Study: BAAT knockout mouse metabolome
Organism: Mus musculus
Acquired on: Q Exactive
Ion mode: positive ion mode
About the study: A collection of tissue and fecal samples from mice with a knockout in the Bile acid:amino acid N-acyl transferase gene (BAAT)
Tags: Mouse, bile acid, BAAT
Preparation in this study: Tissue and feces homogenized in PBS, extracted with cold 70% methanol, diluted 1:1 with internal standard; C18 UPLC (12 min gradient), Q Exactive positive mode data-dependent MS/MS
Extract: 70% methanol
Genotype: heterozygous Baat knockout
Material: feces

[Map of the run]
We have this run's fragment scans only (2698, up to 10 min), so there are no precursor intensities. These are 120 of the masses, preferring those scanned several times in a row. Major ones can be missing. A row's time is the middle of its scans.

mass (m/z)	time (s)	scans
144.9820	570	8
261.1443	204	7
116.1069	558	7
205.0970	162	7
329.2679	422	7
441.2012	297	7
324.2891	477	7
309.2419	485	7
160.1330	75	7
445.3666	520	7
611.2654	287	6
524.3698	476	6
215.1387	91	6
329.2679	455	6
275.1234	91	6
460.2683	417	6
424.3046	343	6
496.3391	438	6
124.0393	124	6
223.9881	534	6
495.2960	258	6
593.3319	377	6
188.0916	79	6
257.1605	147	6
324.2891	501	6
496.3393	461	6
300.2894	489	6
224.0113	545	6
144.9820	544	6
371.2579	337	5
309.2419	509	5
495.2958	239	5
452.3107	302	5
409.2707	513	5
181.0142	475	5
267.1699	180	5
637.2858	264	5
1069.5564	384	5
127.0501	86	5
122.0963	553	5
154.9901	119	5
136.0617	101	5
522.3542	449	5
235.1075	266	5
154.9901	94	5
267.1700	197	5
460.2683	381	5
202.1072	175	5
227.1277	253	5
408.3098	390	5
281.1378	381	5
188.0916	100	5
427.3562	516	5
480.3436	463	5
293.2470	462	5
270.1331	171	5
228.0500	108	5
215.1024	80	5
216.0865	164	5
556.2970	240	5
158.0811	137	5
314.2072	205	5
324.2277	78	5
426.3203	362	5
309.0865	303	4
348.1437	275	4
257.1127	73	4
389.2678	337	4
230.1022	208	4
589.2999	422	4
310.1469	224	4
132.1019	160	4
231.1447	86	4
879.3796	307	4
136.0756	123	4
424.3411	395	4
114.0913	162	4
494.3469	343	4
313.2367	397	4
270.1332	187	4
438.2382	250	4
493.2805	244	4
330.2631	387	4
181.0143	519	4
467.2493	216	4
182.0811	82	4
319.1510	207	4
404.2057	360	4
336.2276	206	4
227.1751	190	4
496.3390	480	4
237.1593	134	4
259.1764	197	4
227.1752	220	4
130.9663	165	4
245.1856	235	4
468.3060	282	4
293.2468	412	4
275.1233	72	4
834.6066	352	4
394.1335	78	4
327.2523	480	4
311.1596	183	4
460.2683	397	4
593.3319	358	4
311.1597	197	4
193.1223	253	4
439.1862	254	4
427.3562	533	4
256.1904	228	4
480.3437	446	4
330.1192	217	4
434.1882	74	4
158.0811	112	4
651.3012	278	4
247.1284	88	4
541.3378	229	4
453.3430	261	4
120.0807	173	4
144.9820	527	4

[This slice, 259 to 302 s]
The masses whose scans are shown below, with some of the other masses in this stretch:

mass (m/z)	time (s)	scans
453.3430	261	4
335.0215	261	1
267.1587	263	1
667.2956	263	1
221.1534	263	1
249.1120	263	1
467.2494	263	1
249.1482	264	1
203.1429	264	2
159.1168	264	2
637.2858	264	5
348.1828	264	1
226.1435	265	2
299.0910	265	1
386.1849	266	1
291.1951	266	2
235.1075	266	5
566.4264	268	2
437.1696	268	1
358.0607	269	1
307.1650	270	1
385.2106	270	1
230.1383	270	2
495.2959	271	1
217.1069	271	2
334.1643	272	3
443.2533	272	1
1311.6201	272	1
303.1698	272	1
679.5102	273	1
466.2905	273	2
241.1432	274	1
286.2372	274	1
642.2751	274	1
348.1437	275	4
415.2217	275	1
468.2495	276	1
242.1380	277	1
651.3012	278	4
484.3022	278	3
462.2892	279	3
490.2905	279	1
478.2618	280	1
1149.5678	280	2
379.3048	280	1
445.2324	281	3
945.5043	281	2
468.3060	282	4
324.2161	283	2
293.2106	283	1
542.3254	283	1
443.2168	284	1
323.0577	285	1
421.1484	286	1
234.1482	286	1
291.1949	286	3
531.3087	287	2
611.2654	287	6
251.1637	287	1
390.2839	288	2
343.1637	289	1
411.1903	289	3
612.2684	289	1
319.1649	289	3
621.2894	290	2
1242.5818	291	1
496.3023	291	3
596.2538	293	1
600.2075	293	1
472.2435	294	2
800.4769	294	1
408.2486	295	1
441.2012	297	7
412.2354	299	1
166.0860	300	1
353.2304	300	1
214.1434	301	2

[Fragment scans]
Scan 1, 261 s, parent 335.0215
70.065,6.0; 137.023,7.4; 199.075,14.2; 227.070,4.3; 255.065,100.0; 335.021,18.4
Ion C15H11O7S+, likely [M+H]+ of C15H10O7S; structure open.
Peak formulas, by exact mass: m/z 137.023 C7H5O3+; m/z 199.075 C13H11O2+; m/z 227.070 C14H11O3+; m/z 255.065 C15H11O4+ loss of SO3; m/z 335.021 precursor

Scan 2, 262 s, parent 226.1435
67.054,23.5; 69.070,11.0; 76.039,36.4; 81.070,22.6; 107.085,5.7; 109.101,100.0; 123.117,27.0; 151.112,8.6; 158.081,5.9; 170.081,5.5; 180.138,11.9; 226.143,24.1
Ion formula C12H20NO3+; adduct and structure open. Class: Carboxylic acids and derivatives.
Peak formulas, by exact mass: m/z 67.054 C5H7+; m/z 69.070 C5H9+; m/z 76.039 C2H6NO2+; m/z 81.070 C6H9+; m/z 107.085 C8H11+; m/z 109.101 C8H13+; m/z 123.117 C9H15+; m/z 151.112 C10H15O+ loss of C2H5NO2; m/z 158.081 C7H12NO3+ loss of C5H8; m/z 170.081 C8H12NO3+ loss of C4H8; m/z 180.138 C11H18NO+ loss of CH2O2; m/z 226.143 precursor

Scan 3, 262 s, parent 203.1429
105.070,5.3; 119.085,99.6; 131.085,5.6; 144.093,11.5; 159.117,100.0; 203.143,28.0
Ion formula C14H19O+; adduct and structure open.
Peak formulas, by exact mass: m/z 105.070 C8H9+ loss of C6H10O; m/z 119.085 C9H11+ loss of C5H8O; m/z 131.085 C10H11+ loss of C4H8O; m/z 144.093 C11H12+•; m/z 159.117 C12H15+ loss of C2H4O; m/z 203.143 precursor

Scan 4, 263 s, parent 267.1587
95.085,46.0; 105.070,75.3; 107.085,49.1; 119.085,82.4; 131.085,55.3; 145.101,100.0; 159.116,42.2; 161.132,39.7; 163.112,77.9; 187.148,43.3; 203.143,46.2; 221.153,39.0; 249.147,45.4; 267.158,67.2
Ion formula C15H23O4+; adduct and structure open.
Peak formulas, by exact mass: m/z 95.085 C7H11+; m/z 105.070 C8H9+; m/z 107.085 C8H11+; m/z 119.085 C9H11+; m/z 131.085 C10H11+; m/z 145.101 C11H13+; m/z 159.116 C12H15+; m/z 161.132 C12H17+; m/z 163.112 C11H15O+; m/z 187.148 C14H19+ loss of CH4O4; m/z 203.143 C14H19O+ loss of CH2O2 + H2O; m/z 221.153 C14H21O2+ loss of CH2O2; m/z 249.147 C15H21O3+ loss of H2O; m/z 267.158 precursor

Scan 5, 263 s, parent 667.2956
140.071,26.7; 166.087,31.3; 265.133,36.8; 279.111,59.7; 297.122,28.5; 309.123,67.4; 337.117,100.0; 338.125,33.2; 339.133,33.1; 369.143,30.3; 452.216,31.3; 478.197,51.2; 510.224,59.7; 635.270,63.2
Ion C34H43N4O10+, likely [M+H]+ of C34H42N4O10; structure open.
Peak formulas, by exact mass: m/z 140.071 C7H10NO2+; m/z 166.087 C9H12NO2+; m/z 265.133 C17H17N2O+; m/z 297.122 C17H17N2O3+; m/z 309.123 C18H17N2O3+; m/z 337.117 C19H17N2O4+; m/z 338.125 C19H18N2O4+•; m/z 339.133 C19H19N2O4+; m/z 369.143 C20H21N2O5+; m/z 452.216 C25H30N3O5+; m/z 478.197 C26H28N3O6+; m/z 510.224 C27H32N3O7+; m/z 635.270 C33H39N4O9+ loss of CH4O
Ranked candidates for C34H42N4O10 [M+H]+: COC(=O)C1C(=O)C2=C(C)C(CC3NC(=O)C(C)=C3CCO)=NC2C1c1[nH]c(CC2NC(=O)C(C(O)CO)=C2C)c(C)c1CCC(=O)O, p=0.15; none of these, p=0.85

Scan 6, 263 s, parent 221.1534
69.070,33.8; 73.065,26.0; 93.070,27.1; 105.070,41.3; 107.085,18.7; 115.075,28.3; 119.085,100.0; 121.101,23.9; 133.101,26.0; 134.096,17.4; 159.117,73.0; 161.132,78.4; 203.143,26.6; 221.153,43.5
Ion formula C14H21O2+; adduct and structure open.
Peak formulas, by exact mass: m/z 69.070 C5H9+; m/z 73.065 C4H9O+; m/z 93.070 C7H9+; m/z 105.070 C8H9+; m/z 107.085 C8H11+; m/z 115.075 C6H11O2+; m/z 119.085 C9H11+; m/z 121.101 C9H13+; m/z 133.101 C10H13+ loss of C4H8O2; m/z 159.117 C12H15+ loss of C2H6O2; m/z 161.132 C12H17+ loss of C2H4O2; m/z 203.143 C14H19O+ loss of H2O; m/z 221.153 precursor

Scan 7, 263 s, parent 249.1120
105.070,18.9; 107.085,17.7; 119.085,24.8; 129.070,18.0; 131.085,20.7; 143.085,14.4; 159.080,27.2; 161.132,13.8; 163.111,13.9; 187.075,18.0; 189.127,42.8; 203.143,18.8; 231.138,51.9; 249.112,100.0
Ion formula probably C14H17O4+.
Peak formulas, by exact mass: m/z 105.070 C8H9+; m/z 107.085 C8H11+; m/z 119.085 C9H11+; m/z 129.070 C10H9+; m/z 131.085 C10H11+; m/z 143.085 C11H11+; m/z 159.080 C11H11O+ loss of C3H6O3; m/z 161.132 C12H17+ loss of C2O4; m/z 163.111 C11H15O+ loss of C3H2O3; m/z 187.075 C12H11O2+ loss of C2H6O2; m/z 249.112 precursor

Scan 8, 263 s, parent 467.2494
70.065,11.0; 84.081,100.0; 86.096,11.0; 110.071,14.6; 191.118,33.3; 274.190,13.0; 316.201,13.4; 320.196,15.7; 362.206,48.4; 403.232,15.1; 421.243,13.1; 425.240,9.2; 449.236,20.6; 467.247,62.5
Ion C22H35N4O7+, likely [M+H]+ of C22H34N4O7; structure open. Class: Carboxylic acids and derivatives.
Peak formulas, by exact mass: m/z 70.065 C4H8N+; m/z 84.081 C5H10N+; m/z 86.096 C5H12N+; m/z 110.071 C5H8N3+; m/z 191.118 C11H15N2O+; m/z 316.201 C18H26N3O2+; m/z 320.196 C17H26N3O3+; m/z 362.206 C19H28N3O4+; m/z 403.232 C21H31N4O4+ loss of CH2O2 + H2O; m/z 421.243 C21H33N4O5+ loss of CH2O2; m/z 425.240 C20H33N4O6+ loss of C2H2O; m/z 467.247 precursor

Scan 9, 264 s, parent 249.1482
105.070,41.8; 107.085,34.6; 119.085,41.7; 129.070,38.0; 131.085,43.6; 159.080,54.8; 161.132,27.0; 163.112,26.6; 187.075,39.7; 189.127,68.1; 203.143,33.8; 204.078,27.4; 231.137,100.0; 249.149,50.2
Ion formula C15H21O3+; adduct and structure open.
Peak formulas, by exact mass: m/z 105.070 C8H9+; m/z 107.085 C8H11+; m/z 119.085 C9H11+; m/z 129.070 C10H9+; m/z 131.085 C10H11+; m/z 159.080 C11H11O+ loss of C4H10O2; m/z 161.132 C12H17+ loss of C3H4O3; m/z 163.112 C11H15O+ loss of C4H6O2; m/z 187.075 C12H11O2+; m/z 189.127 C13H17O+ loss of C2H4O2; m/z 203.143 C14H19O+ loss of CH2O2; m/z 231.137 C15H19O2+ loss of H2O; m/z 249.149 precursor

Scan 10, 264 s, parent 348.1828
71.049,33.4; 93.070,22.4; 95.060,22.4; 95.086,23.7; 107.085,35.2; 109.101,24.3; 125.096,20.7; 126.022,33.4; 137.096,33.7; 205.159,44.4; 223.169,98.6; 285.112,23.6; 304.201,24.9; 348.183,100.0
Ion formula probably C16H30NO5S+. A better scan would help confirm this.
Peak formulas, by exact mass: m/z 71.049 C4H7O+; m/z 93.070 C7H9+; m/z 95.086 C7H11+; m/z 107.085 C8H11+; m/z 109.101 C8H13+; m/z 125.096 C8H13O+; m/z 126.022 C2H8NO3S+; m/z 137.096 C9H13O+; m/z 205.159 C14H21O+; m/z 223.169 C14H23O2+; m/z 348.183 precursor

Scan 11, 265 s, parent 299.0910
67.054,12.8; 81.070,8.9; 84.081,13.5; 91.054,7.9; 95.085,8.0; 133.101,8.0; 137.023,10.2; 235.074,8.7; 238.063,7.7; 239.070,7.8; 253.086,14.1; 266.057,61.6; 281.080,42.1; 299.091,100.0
The ion is best explained as C17H15O5+.
Peak formulas, by exact mass: m/z 67.054 C5H7+; m/z 81.070 C6H9+; m/z 91.054 C7H7+; m/z 137.023 C7H5O3+; m/z 235.074 C16H11O2+ loss of CH2O2 + H2O; m/z 238.063 C15H10O3+•; m/z 239.070 C15H11O3+ loss of C2H4O2; m/z 253.086 C16H13O3+ loss of CH2O2; m/z 266.057 C16H10O4+•; m/z 281.080 C17H13O4+ loss of H2O; m/z 299.091 precursor

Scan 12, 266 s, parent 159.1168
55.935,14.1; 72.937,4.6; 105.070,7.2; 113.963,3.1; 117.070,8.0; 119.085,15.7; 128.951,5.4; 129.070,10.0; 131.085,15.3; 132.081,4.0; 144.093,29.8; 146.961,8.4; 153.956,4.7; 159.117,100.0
Ion formula C12H15+; adduct and structure open.
Peak formulas, by exact mass: m/z 105.070 C8H9+ loss of C4H6; m/z 117.070 C9H9+ loss of C3H6; m/z 119.085 C9H11+ loss of C3H4; m/z 129.070 C10H9+ loss of C2H6; m/z 131.085 C10H11+ loss of C2H4; m/z 144.093 C11H12+•; m/z 159.117 precursor

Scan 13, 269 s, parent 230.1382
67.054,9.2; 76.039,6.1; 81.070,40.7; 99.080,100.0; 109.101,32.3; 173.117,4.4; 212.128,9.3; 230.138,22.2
Ion formula C11H20NO4+; adduct and structure open. Class: Carboxylic acids and derivatives.
Peak formulas, by exact mass: m/z 67.054 C5H7+; m/z 76.039 C2H6NO2+; m/z 81.070 C6H9+; m/z 99.080 C6H11O+; m/z 109.101 C8H13+; m/z 173.117 C9H17O3+ loss of C2H3NO; m/z 212.128 C11H18NO3+ loss of H2O; m/z 230.138 precursor

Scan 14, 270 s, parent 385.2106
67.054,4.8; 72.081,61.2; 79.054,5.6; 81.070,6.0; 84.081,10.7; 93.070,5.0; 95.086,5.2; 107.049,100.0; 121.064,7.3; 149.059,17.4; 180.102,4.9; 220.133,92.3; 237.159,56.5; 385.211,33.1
Ion formula C22H29N2O4+; adduct and structure open.
Peak formulas, by exact mass: m/z 67.054 C5H7+; m/z 72.081 C4H10N+; m/z 79.054 C6H7+; m/z 81.070 C6H9+; m/z 84.081 C5H10N+; m/z 93.070 C7H9+; m/z 95.086 C7H11+; m/z 107.049 C7H7O+; m/z 121.064 C8H9O+; m/z 149.059 C9H9O2+; m/z 180.102 C10H14NO2+; m/z 220.133 C13H18NO2+; m/z 237.159 C13H21N2O2+; m/z 385.211 precursor

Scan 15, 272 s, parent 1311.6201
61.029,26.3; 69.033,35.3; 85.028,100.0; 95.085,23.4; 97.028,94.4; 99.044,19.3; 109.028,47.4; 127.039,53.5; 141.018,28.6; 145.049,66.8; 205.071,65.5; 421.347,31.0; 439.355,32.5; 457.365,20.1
Ion formula C61H99O30+; adduct and structure open.
Peak formulas, by exact mass: m/z 61.029 C2H5O2+; m/z 69.033 C4H5O+; m/z 85.028 C4H5O2+; m/z 95.085 C7H11+; m/z 97.028 C5H5O2+; m/z 99.044 C5H7O2+; m/z 109.028 C6H5O2+; m/z 127.039 C6H7O3+; m/z 141.018 C6H5O4+; m/z 145.049 C6H9O4+; m/z 205.071 C8H13O6+; m/z 421.347 C30H45O+; m/z 439.355 C30H47O2+; m/z 457.365 C30H49O3+

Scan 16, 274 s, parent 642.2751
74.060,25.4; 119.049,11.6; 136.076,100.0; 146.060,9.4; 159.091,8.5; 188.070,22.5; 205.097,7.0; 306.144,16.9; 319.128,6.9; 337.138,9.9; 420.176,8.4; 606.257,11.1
Ion C31H40N5O10+, likely [M+H]+ of C31H39N5O10; structure open. Class: Carboxylic acids and derivatives.
Peak formulas, by exact mass: m/z 74.060 C3H8NO+; m/z 119.049 C8H7O+; m/z 136.076 C8H10NO+; m/z 146.060 C9H8NO+; m/z 159.091 C10H11N2+; m/z 188.070 C11H10NO2+; m/z 205.097 C11H13N2O2+; m/z 306.144 C15H20N3O4+; m/z 319.128 C16H19N2O5+; m/z 337.138 C16H21N2O6+; m/z 420.176 C20H26N3O7+; m/z 606.257 C31H36N5O8+ loss of 2 H2O
Ranked candidates for C31H39N5O10 [M+H]+: CC(O)C(=O)NC(C(=O)NC(Cc1ccc(O)cc1)C(=O)NC(C(=O)NC(Cc1c[nH]c2ccccc12)C(=O)O)C(C)O)C(C)O (in silico), p=0.21; none of these, p=0.79

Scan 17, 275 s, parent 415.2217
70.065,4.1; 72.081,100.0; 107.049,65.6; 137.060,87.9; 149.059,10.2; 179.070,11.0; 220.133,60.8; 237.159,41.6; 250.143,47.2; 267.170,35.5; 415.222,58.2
Ion C23H31N2O5+, likely [M+H]+ of C23H30N2O5; structure open. Class: Phenols.
Peak formulas, by exact mass: m/z 70.065 C4H8N+; m/z 72.081 C4H10N+; m/z 107.049 C7H7O+; m/z 137.060 C8H9O2+; m/z 149.059 C9H9O2+; m/z 179.070 C10H11O3+; m/z 220.133 C13H18NO2+; m/z 237.159 C13H21N2O2+; m/z 250.143 C14H20NO3+; m/z 267.170 C14H23N2O3+; m/z 415.222 precursor
Ranked candidates for C23H30N2O5 [M+H]+: COc1cc(CCC(=O)NCCCCNC(=O)CCc2ccc(O)cc2)ccc1O (in silico), p=0.21; none of these, p=0.79

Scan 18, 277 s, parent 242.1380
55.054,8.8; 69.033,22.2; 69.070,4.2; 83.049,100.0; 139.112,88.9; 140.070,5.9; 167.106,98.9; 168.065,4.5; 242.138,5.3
Ion formula C12H20NO4+; adduct and structure open. Class: Carboxylic acids and derivatives.
Peak formulas, by exact mass: m/z 55.054 C4H7+; m/z 69.033 C4H5O+; m/z 69.070 C5H9+; m/z 83.049 C5H7O+; m/z 139.112 C9H15O+; m/z 140.070 C7H10NO2+; m/z 167.106 C10H15O2+ loss of C2H5NO2; m/z 168.065 C8H10NO3+ loss of C4H10O; m/z 242.138 precursor

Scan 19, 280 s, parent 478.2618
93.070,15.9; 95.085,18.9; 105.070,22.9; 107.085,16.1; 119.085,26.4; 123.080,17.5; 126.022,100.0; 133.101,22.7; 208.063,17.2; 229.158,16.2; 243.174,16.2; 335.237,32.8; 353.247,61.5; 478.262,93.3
Ion formula C26H40NO5S+; adduct and structure open. Class: Steroids and steroid derivatives.
Peak formulas, by exact mass: m/z 93.070 C7H9+; m/z 95.085 C7H11+; m/z 105.070 C8H9+; m/z 107.085 C8H11+; m/z 119.085 C9H11+; m/z 123.080 C8H11O+; m/z 126.022 C2H8NO3S+; m/z 133.101 C10H13+; m/z 208.063 C7H14NO4S+; m/z 229.158 C16H21O+; m/z 243.174 C17H23O+; m/z 335.237 C24H31O+; m/z 353.247 C24H33O2+; m/z 478.262 precursor

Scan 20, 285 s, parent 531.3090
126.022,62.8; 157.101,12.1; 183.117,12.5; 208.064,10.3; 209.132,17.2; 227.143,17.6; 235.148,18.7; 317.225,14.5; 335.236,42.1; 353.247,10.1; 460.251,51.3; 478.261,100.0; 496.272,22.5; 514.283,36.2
Ion formula C26H47N2O7S+; adduct and structure open. Class: Steroids and steroid derivatives.
Peak formulas, by exact mass: m/z 126.022 C2H8NO3S+; m/z 157.101 C12H13+; m/z 183.117 C14H15+; m/z 208.064 C7H14NO4S+; m/z 227.143 C16H19O+; m/z 460.251 C26H38NO4S+; m/z 478.261 C26H40NO5S+ loss of 2 H2O + NH3; m/z 496.272 C26H42NO6S+ loss of H2O + NH3; m/z 514.283 C26H44NO7S+ loss of NH3

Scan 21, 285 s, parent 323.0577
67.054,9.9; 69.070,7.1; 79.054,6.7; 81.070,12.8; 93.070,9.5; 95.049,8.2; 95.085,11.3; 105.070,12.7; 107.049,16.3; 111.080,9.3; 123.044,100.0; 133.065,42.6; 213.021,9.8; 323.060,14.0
Ion formula probably C15H15O6S+. Another ion of the same compound would help confirm this.
Peak formulas, by exact mass: m/z 67.054 C5H7+; m/z 69.070 C5H9+; m/z 79.054 C6H7+; m/z 81.070 C6H9+; m/z 93.070 C7H9+; m/z 95.049 C6H7O+; m/z 95.085 C7H11+; m/z 105.070 C8H9+; m/z 107.049 C7H7O+; m/z 111.080 C7H11O+; m/z 123.044 C7H7O2+; m/z 133.065 C9H9O+; m/z 213.021 C9H9O4S+; m/z 323.060 precursor

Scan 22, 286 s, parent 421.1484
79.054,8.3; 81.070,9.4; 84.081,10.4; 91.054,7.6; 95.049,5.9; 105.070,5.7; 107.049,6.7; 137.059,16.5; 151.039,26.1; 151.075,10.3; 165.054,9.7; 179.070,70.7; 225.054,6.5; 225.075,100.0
Formula only (level 4): C21H24O9, [M+H]+.
Peak formulas, by exact mass: m/z 79.054 C6H7+; m/z 81.070 C6H9+; m/z 91.054 C7H7+; m/z 95.049 C6H7O+; m/z 105.070 C8H9+; m/z 107.049 C7H7O+; m/z 137.059 C8H9O2+; m/z 151.039 C8H7O3+; m/z 151.075 C9H11O2+; m/z 165.054 C9H9O3+; m/z 179.070 C10H11O3+; m/z 225.054 C14H9O3+; m/z 225.075 C11H13O5+

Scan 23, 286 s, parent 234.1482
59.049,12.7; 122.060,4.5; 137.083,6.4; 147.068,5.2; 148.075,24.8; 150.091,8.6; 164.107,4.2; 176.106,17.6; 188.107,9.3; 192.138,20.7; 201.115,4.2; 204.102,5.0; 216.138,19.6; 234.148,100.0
Ion formula C14H20NO2+; adduct and structure open.
Peak formulas, by exact mass: m/z 59.049 C3H7O+; m/z 122.060 C7H8NO+; m/z 137.083 C8H11NO+•; m/z 147.068 C9H9NO+•; m/z 148.075 C9H10NO+ loss of C5H10O; m/z 150.091 C9H12NO+ loss of C5H8O; m/z 164.107 C10H14NO+ loss of C4H6O; m/z 176.106 C11H14NO+ loss of C3H6O; m/z 188.107 C12H14NO+ loss of C2H6O; m/z 192.138 C12H18NO+ loss of C2H2O; m/z 201.115 C13H15NO+•; m/z 204.102 C12H14NO2+ loss of C2H6; m/z 216.138 C14H18NO+ loss of H2O; m/z 234.148 precursor

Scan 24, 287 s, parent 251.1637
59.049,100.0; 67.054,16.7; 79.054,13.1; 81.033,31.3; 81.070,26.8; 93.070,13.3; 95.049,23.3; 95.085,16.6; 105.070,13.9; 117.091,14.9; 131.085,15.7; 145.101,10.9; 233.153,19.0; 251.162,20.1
Ion formula C15H23O3+; adduct and structure open.
Peak formulas, by exact mass: m/z 59.049 C3H7O+; m/z 67.054 C5H7+; m/z 79.054 C6H7+; m/z 81.033 C5H5O+; m/z 81.070 C6H9+; m/z 93.070 C7H9+; m/z 95.049 C6H7O+; m/z 95.085 C7H11+; m/z 105.070 C8H9+; m/z 117.091 C6H13O2+; m/z 131.085 C10H11+; m/z 145.101 C11H13+; m/z 233.153 C15H21O2+ loss of H2O; m/z 251.162 precursor

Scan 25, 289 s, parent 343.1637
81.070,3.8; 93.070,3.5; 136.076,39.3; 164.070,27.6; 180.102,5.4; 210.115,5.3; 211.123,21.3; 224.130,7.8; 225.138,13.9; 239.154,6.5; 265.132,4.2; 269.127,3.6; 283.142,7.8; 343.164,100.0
Ion formula C19H23N2O4+; adduct and structure open. May be an in-source fragment.
Peak formulas, by exact mass: m/z 81.070 C6H9+; m/z 93.070 C7H9+; m/z 136.076 C8H10NO+; m/z 164.070 C9H10NO2+; m/z 180.102 C10H14NO2+; m/z 210.115 C14H14N2+•; m/z 211.123 C14H15N2+; m/z 224.130 C15H16N2+•; m/z 225.138 C15H17N2+; m/z 239.154 C16H19N2+; m/z 265.132 C17H17N2O+ loss of C2H6O3; m/z 269.127 C16H17N2O2+ loss of C3H6O2; m/z 343.164 precursor

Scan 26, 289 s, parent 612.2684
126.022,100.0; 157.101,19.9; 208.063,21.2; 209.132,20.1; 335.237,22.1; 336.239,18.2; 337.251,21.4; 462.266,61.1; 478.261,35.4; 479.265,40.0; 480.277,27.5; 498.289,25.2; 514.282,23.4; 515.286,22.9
Ion C26H47N2O10S2+, likely [M+NH4]+ of C26H43NO10S2; structure open. The selected precursor is its M+1 isotope peak.

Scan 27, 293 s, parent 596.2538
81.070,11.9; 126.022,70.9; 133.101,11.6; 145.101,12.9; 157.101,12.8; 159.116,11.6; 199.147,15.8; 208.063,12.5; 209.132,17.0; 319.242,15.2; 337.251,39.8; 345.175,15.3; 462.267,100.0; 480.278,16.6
Ion formula probably C26H46NO10S2+. Class: Steroids and steroid derivatives.
Peak formulas, by exact mass: m/z 81.070 C6H9+; m/z 126.022 C2H8NO3S+; m/z 133.101 C10H13+; m/z 145.101 C11H13+; m/z 157.101 C12H13+; m/z 159.116 C12H15+; m/z 199.147 C15H19+; m/z 208.063 C7H14NO4S+; m/z 209.132 C16H17+; m/z 319.242 C24H31+; m/z 337.251 C24H33O+; m/z 345.175 C13H29O10+; m/z 480.278 C22H42NO10+

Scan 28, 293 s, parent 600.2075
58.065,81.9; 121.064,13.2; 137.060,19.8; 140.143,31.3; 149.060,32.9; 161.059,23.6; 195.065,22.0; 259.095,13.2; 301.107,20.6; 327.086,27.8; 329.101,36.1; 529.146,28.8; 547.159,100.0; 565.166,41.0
Ion formula C30H34NO12+; adduct and structure open.
Peak formulas, by exact mass: m/z 121.064 C8H9O+; m/z 137.060 C8H9O2+; m/z 149.060 C9H9O2+; m/z 161.059 C10H9O2+; m/z 195.065 C10H11O4+; m/z 259.095 C15H15O4+; m/z 301.107 C17H17O5+; m/z 327.086 C18H15O6+; m/z 329.101 C18H17O6+; m/z 547.159 C30H27O10+ loss of 2 H2O + NH3

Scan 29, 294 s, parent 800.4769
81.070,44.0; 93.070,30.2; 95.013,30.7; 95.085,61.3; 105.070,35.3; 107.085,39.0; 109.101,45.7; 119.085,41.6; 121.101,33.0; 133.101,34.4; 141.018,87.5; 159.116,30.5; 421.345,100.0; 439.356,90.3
Ion C41H70NO14+, likely [M+NH4]+ of C41H66O14; structure open.
Peak formulas, by exact mass: m/z 81.070 C6H9+; m/z 93.070 C7H9+; m/z 95.013 C5H3O2+; m/z 95.085 C7H11+; m/z 105.070 C8H9+; m/z 107.085 C8H11+; m/z 109.101 C8H13+; m/z 119.085 C9H11+; m/z 121.101 C9H13+; m/z 133.101 C10H13+; m/z 141.018 C6H5O4+; m/z 159.116 C12H15+; m/z 421.345 C30H45O+; m/z 439.356 C30H47O2+

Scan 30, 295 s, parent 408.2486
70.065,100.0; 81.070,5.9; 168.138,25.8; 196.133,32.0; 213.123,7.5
Ion C21H34N3O5+, likely [M+H]+ of C21H33N3O5; structure open.
Peak formulas, by exact mass: m/z 70.065 C4H8N+; m/z 81.070 C6H9+; m/z 168.138 C10H18NO+; m/z 196.133 C11H18NO2+; m/z 213.123 C10H17N2O3+
Ranked candidates for C21H33N3O5 [M+H]+: CC(C)CCC(=O)N1CCCC1C(=O)N1CCCC1C(=O)N1CCCC1C(=O)O (in silico), p=0.20; none of these, p=0.80

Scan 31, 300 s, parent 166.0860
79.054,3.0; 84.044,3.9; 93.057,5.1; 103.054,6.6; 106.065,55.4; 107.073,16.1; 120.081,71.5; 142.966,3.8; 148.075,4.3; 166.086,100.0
Ion formula C9H12NO2+; adduct and structure open.
Peak formulas, by exact mass: m/z 79.054 C6H7+ loss of C3H5NO2; m/z 84.044 C4H6NO+ loss of C5H6O; m/z 103.054 C8H7+ loss of CH5NO2; m/z 106.065 C7H8N+ loss of C2H4O2; m/z 107.073 C7H9N+•; m/z 120.081 C8H10N+ loss of CH2O2; m/z 148.075 C9H10NO+ loss of H2O; m/z 166.086 precursor

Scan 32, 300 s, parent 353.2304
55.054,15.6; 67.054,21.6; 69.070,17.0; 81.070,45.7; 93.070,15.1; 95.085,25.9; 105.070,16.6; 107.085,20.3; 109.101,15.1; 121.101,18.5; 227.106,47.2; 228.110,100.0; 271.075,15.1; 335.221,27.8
Ion C20H33O5+, likely [M+H]+ of C20H32O5; structure open.
Peak formulas, by exact mass: m/z 55.054 C4H7+; m/z 67.054 C5H7+; m/z 69.070 C5H9+; m/z 81.070 C6H9+; m/z 93.070 C7H9+; m/z 95.085 C7H11+; m/z 105.070 C8H9+; m/z 107.085 C8H11+; m/z 109.101 C8H13+; m/z 121.101 C9H13+; m/z 335.221 C20H31O4+ loss of H2O

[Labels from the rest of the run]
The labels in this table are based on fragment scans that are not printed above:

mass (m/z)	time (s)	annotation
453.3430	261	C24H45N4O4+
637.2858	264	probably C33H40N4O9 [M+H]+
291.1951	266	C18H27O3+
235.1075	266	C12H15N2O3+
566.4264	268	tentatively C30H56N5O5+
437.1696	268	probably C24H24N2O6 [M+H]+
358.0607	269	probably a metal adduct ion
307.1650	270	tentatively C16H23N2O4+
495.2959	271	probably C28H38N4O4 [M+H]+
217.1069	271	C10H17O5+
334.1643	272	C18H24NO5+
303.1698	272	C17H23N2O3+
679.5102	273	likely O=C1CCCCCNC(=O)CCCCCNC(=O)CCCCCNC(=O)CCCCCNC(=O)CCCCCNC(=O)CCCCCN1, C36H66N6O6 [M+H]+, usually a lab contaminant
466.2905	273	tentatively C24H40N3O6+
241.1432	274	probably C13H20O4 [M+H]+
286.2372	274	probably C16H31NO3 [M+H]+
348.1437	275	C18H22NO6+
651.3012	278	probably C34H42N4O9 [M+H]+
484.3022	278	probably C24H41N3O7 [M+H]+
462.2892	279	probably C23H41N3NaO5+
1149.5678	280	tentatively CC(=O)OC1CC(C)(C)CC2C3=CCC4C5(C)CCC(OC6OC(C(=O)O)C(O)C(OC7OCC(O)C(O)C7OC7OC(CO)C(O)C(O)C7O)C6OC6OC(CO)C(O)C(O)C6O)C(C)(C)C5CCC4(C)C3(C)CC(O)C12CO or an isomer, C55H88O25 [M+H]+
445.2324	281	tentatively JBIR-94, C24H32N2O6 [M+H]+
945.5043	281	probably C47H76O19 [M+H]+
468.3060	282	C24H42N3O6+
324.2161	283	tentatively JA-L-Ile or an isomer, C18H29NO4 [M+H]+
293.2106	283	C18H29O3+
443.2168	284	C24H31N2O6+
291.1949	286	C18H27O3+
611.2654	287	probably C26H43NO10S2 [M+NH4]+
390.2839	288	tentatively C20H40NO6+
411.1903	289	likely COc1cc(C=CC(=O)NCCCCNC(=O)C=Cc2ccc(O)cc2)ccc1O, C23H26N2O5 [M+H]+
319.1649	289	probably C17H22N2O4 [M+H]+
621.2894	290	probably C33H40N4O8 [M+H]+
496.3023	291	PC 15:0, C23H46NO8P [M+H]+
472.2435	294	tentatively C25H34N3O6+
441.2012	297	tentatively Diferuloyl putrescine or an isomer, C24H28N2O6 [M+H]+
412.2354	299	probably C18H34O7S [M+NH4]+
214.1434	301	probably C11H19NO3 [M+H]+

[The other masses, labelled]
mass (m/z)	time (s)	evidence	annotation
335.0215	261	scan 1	probably C15H10O7S [M+H]+
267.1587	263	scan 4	C15H23O4+
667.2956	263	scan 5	probably C34H42N4O10 [M+H]+
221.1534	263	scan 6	C14H21O2+
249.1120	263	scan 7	tentatively C14H17O4+
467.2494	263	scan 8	probably C22H34N4O7 [M+H]+
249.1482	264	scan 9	C15H21O3+
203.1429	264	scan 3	C14H19O+
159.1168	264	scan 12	C12H15+
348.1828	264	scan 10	tentatively C16H30NO5S+
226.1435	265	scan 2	C12H20NO3+
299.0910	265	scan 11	C17H15O5+
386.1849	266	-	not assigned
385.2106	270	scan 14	C22H29N2O4+
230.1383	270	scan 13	C11H20NO4+
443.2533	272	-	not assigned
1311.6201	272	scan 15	C61H99O30+
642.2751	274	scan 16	probably C31H39N5O10 [M+H]+
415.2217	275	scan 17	probably C23H30N2O5 [M+H]+
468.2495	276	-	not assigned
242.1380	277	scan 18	C12H20NO4+
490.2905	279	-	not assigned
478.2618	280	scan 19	C26H40NO5S+
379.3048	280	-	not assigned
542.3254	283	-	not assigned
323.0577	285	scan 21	tentatively C15H15O6S+
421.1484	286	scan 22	probably C21H24O9 [M+H]+
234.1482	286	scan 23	C14H20NO2+
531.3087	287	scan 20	C26H47N2O7S+
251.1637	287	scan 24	C15H23O3+
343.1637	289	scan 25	probably C19H23N2O4+
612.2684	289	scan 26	perhaps an isotope peak of C26H47N2O10S2+
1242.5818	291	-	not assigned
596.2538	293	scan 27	tentatively C26H46NO10S2+
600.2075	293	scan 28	C30H34NO12+
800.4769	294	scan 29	probably C41H66O14 [M+NH4]+
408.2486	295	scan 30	probably C21H33N3O5 [M+H]+
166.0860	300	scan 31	C9H12NO2+
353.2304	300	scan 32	probably C20H32O5 [M+H]+